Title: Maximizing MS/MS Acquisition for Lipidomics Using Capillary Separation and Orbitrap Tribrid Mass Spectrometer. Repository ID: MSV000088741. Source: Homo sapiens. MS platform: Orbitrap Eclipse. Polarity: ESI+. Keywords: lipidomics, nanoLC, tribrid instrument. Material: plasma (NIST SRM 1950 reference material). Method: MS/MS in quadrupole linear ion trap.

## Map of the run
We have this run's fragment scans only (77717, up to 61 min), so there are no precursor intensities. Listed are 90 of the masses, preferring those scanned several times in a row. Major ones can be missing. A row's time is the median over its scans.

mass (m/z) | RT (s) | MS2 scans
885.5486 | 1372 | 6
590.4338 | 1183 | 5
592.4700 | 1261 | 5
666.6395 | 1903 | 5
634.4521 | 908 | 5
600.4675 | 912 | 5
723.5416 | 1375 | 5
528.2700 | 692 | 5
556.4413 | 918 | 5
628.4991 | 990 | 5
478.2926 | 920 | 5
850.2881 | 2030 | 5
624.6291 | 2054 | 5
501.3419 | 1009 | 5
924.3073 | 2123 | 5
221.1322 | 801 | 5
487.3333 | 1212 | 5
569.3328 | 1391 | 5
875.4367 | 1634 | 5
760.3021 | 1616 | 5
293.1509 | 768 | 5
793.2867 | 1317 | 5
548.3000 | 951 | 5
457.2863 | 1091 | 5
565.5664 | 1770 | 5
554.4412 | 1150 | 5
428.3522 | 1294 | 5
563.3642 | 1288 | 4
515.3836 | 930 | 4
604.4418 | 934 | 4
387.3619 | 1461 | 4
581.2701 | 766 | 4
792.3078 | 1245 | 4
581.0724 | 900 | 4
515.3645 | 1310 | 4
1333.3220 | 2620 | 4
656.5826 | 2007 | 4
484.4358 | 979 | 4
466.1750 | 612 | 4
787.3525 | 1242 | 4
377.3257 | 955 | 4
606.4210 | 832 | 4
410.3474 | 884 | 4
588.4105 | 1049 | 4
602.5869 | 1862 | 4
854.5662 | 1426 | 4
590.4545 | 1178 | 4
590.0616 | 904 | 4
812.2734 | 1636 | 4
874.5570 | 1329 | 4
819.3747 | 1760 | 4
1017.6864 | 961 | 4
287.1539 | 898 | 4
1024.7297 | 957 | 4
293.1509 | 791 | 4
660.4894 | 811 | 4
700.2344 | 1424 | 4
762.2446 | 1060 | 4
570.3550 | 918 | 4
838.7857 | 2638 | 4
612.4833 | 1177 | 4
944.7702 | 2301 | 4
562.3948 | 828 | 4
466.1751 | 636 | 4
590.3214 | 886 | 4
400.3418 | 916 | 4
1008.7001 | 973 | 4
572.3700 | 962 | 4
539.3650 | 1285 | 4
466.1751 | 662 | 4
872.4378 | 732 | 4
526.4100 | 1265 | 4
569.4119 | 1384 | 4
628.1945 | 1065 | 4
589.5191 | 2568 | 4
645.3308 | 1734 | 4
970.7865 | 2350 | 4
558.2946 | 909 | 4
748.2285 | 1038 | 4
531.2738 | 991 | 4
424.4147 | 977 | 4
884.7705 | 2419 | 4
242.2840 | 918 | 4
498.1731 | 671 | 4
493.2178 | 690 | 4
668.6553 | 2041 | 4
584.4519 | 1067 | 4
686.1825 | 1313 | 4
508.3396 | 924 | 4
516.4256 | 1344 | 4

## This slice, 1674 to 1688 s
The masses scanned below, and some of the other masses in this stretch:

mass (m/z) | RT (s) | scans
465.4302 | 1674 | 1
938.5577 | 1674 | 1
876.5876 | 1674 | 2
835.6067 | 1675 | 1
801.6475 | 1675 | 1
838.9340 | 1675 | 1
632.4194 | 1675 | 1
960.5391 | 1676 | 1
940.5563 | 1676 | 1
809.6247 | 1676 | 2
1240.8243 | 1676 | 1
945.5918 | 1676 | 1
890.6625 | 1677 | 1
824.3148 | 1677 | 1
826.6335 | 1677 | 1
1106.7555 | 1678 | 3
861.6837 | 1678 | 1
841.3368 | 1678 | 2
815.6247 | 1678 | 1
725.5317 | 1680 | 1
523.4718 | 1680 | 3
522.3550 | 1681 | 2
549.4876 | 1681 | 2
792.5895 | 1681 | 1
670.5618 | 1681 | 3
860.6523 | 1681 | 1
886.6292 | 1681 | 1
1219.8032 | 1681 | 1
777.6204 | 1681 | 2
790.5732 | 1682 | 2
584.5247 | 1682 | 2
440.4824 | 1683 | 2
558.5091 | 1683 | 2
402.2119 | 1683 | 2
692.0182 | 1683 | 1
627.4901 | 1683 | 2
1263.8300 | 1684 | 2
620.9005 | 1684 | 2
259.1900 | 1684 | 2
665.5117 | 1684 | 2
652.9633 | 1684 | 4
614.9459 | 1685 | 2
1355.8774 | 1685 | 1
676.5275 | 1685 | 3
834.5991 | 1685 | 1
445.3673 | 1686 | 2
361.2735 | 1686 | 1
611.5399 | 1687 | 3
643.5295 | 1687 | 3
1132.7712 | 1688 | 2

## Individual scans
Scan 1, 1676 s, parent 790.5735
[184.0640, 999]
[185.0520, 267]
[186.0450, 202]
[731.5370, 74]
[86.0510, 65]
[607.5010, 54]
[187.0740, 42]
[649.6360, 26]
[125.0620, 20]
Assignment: Tentative composition C44H82NNaO7P+.
Peaks: 187.0740 C12H11O2+; 731.5370 C44H76O6P+

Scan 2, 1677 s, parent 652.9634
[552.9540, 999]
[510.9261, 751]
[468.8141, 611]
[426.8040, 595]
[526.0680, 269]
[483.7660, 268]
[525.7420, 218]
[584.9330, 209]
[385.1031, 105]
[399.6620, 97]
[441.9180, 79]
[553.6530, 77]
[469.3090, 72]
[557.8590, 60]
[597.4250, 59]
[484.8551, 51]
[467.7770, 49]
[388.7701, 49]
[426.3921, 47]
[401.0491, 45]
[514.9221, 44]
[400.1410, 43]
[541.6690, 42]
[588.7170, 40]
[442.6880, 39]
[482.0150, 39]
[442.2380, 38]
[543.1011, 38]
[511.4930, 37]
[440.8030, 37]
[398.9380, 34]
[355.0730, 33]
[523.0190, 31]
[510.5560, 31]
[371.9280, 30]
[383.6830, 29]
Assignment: Reads as inorganic or metal-containing ion. (p = 0.65)

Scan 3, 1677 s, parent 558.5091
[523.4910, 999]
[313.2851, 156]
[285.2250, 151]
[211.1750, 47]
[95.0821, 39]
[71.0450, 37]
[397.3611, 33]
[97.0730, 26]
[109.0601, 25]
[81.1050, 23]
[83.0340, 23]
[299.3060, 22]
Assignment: Composition C33H68NO5+; not identified further. A better scan would help confirm this.

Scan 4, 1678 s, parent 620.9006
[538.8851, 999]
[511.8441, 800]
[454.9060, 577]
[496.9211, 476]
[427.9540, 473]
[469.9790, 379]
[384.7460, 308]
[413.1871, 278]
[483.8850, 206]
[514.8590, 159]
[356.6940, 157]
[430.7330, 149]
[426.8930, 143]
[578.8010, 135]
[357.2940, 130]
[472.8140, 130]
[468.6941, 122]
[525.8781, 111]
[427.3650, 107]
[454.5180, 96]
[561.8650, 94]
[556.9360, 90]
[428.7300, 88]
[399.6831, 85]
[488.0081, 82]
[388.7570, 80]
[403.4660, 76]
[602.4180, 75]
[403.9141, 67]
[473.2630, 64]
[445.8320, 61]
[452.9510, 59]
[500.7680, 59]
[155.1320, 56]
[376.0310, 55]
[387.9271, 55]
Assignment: Reads as inorganic or metal-containing ion. (p = 0.65)

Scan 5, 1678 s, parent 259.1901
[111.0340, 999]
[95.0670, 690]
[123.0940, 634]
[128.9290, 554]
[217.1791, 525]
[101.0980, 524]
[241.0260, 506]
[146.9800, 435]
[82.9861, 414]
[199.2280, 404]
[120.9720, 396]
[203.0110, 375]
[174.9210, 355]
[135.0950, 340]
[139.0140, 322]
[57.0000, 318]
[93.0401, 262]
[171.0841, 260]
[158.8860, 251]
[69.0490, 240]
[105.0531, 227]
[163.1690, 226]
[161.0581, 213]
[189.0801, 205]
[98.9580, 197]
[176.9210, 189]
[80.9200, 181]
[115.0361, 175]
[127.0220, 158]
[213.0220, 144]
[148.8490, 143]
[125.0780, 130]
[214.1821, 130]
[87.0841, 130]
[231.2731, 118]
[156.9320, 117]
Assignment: Losses from the precursor: C2H2O to 217.1791.

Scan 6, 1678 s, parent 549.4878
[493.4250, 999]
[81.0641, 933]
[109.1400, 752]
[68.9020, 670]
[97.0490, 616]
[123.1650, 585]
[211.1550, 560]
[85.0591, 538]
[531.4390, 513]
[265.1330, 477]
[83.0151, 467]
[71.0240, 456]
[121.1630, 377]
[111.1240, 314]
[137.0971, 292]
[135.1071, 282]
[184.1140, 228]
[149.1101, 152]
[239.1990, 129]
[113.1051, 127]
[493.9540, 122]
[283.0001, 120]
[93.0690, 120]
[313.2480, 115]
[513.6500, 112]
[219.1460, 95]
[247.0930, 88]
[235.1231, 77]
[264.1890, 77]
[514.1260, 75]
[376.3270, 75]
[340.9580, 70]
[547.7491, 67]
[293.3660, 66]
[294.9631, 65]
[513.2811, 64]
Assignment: Tentative composition C35H65O4+.

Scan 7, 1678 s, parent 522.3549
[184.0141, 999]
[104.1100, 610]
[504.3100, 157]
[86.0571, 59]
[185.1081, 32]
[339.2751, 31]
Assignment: Tentative composition C26H53NO7P+.

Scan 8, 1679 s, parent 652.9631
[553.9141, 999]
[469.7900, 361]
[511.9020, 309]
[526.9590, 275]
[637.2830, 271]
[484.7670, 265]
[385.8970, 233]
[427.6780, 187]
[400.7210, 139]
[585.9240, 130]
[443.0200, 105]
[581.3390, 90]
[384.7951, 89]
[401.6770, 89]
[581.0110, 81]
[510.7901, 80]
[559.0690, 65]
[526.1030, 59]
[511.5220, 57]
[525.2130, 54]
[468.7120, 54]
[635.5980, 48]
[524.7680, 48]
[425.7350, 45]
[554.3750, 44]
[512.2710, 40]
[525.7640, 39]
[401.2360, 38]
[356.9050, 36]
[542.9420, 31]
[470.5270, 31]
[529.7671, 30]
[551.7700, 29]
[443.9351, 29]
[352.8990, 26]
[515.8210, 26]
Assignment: Reads as inorganic or metal-containing ion. (p = 0.65)

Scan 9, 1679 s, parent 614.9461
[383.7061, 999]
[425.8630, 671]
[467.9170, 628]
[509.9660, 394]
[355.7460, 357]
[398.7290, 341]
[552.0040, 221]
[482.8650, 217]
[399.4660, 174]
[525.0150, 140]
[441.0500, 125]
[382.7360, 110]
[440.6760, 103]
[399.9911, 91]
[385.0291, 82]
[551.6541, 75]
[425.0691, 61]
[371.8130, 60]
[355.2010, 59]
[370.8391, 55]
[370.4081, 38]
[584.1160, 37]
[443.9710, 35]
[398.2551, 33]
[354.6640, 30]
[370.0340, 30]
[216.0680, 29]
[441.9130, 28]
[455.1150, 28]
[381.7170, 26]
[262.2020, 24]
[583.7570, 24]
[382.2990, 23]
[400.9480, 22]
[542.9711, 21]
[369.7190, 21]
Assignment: Reads as inorganic or metal-containing ion. (p = 0.65)

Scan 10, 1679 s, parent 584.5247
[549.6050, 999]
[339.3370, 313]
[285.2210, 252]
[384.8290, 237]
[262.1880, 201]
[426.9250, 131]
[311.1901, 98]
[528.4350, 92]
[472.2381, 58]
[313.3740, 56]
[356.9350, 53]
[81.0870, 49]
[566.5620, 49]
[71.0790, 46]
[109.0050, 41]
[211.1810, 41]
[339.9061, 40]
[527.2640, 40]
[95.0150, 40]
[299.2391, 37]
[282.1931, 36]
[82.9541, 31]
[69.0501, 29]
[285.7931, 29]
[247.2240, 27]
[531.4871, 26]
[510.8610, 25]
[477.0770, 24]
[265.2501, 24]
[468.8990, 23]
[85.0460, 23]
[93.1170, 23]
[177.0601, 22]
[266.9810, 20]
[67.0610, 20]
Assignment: Tentative composition C35H70NO5+. Much of the strong signal is not assigned to this ion.

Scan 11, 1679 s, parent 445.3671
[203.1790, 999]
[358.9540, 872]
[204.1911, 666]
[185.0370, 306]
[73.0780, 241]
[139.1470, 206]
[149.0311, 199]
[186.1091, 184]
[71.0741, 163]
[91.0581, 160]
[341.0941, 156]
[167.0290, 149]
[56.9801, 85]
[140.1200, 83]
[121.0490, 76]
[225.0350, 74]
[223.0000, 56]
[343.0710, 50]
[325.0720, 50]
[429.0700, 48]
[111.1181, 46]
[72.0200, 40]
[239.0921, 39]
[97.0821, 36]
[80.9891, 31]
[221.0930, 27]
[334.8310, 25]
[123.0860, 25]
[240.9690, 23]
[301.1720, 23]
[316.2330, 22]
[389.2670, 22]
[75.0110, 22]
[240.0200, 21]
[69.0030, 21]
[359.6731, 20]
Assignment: Tentative composition C29H49O3+. Much of the strong signal is not assigned to this ion.

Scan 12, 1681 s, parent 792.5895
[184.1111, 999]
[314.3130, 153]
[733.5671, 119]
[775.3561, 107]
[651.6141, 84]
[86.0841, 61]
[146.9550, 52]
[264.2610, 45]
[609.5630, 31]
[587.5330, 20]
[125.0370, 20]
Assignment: Likely the lipid PC 38:4 (C46H84NO8P, [M+H-H2O]+). (p = 0.74).
Peaks: 184.1111 C13H14N+

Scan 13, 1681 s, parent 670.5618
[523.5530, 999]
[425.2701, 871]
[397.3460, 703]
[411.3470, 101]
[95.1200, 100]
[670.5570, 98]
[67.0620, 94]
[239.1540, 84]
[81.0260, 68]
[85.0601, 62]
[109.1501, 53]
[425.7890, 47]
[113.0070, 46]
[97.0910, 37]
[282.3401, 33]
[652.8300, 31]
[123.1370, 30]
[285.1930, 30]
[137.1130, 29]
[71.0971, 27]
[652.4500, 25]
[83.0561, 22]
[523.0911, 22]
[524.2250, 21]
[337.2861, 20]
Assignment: Composition C39H76NO7+; not identified further. A better scan would help confirm this. Much of the strong signal is not assigned to this ion.

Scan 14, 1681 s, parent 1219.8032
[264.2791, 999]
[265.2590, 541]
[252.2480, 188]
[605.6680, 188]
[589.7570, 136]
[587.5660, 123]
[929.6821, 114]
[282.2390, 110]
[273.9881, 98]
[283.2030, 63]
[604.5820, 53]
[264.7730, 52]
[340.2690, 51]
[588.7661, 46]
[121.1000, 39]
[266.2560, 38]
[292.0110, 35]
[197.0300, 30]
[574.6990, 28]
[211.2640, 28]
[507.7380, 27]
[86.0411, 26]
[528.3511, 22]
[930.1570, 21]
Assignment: Tentative composition C63H115N2O20+. This ion alone may not settle the call. Much of the strong signal is not assigned to this ion.

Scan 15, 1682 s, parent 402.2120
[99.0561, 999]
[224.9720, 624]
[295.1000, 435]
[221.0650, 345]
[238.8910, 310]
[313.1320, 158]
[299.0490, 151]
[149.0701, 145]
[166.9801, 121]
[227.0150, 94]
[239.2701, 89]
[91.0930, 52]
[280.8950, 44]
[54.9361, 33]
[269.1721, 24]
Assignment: Reads as siloxane background ion. A better scan would help confirm this. (p = 0.93)

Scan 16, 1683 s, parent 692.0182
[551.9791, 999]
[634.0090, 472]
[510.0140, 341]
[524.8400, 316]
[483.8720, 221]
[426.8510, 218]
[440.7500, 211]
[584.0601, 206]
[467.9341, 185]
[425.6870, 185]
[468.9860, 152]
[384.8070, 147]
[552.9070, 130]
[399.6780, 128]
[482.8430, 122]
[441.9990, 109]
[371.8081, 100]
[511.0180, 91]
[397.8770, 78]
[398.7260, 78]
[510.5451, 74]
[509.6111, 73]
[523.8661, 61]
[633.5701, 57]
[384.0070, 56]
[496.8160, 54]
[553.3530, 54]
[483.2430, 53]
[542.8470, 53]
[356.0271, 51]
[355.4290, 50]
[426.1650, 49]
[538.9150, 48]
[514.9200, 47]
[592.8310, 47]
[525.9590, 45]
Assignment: Reads as inorganic or metal-containing ion. (p = 0.65)

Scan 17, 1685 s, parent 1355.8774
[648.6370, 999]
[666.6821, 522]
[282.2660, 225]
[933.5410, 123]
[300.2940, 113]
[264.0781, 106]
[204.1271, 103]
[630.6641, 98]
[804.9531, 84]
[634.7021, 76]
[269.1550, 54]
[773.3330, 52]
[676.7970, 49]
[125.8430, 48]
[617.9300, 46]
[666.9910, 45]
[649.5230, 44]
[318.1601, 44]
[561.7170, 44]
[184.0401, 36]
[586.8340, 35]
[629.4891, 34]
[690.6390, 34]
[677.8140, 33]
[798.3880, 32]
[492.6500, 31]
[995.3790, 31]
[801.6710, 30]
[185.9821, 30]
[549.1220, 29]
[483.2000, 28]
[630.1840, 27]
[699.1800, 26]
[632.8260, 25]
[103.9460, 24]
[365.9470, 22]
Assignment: Tentative composition C68H127N2O24+. Much of the strong signal is not assigned to this ion.

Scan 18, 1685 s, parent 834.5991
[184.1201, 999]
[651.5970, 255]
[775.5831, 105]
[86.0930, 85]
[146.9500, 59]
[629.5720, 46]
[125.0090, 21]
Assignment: Tentative composition C48H85NO8P+. A better scan would help confirm this. Much of the strong signal is not assigned to this ion.

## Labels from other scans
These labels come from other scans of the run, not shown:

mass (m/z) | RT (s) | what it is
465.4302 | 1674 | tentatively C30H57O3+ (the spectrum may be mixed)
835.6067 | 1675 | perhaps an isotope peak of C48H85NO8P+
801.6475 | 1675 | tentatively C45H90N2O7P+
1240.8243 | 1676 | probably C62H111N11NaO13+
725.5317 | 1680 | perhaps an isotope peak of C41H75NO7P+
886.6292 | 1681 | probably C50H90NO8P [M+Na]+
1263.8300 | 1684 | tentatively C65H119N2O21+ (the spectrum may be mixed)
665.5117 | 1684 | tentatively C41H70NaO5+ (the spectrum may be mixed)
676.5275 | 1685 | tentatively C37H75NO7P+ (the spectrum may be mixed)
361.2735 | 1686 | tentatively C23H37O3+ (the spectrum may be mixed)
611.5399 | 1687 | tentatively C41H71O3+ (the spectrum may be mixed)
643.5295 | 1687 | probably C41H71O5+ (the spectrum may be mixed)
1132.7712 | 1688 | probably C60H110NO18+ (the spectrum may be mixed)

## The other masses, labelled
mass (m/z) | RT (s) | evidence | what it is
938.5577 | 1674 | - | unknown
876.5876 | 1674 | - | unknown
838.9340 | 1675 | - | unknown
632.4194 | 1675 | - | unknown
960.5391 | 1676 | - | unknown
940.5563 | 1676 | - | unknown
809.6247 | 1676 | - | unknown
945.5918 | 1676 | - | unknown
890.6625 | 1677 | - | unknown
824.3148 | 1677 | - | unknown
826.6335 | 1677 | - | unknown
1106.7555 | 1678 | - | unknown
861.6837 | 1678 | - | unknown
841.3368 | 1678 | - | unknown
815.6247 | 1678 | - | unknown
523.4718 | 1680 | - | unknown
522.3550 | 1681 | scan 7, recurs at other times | tentatively C26H53NO7P+ (perhaps background, or a peak's tail)
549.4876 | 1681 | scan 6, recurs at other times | tentatively C35H65O4+ (perhaps background, or a peak's tail)
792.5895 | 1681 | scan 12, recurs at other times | likely PC 38:4, C46H84NO8P [M+H-H2O]+ (perhaps background, or a peak's tail)
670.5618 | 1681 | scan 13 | probably C39H76NO7+ (the spectrum may be mixed)
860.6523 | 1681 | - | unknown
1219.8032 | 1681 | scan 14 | tentatively C63H115N2O20+ (the spectrum may be mixed)
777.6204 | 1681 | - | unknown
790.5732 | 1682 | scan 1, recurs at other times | tentatively C44H82NNaO7P+ (perhaps background, or a peak's tail)
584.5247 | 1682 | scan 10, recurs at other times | tentatively C35H70NO5+ (the spectrum may be mixed) (perhaps background, or a peak's tail)
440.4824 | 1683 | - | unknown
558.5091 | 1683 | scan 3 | probably C33H68NO5+
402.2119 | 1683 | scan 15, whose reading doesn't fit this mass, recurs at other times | unknown (perhaps background, or a peak's tail)
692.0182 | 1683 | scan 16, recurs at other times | probably an inorganic or metal-containing ion (perhaps background, or a peak's tail)
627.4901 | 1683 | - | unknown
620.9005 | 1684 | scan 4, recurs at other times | probably an inorganic or metal-containing ion (perhaps background, or a peak's tail)
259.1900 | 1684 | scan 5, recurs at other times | unknown (perhaps background, or a peak's tail)
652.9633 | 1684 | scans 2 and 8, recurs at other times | probably an inorganic or metal-containing ion (perhaps background, or a peak's tail)
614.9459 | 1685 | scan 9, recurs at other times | probably an inorganic or metal-containing ion (perhaps background, or a peak's tail)
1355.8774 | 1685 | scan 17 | tentatively C68H127N2O24+ (the spectrum may be mixed)
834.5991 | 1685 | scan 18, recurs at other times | tentatively C48H85NO8P+ (the spectrum may be mixed) (perhaps background, or a peak's tail)
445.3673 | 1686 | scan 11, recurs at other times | tentatively C29H49O3+ (the spectrum may be mixed) (perhaps background, or a peak's tail)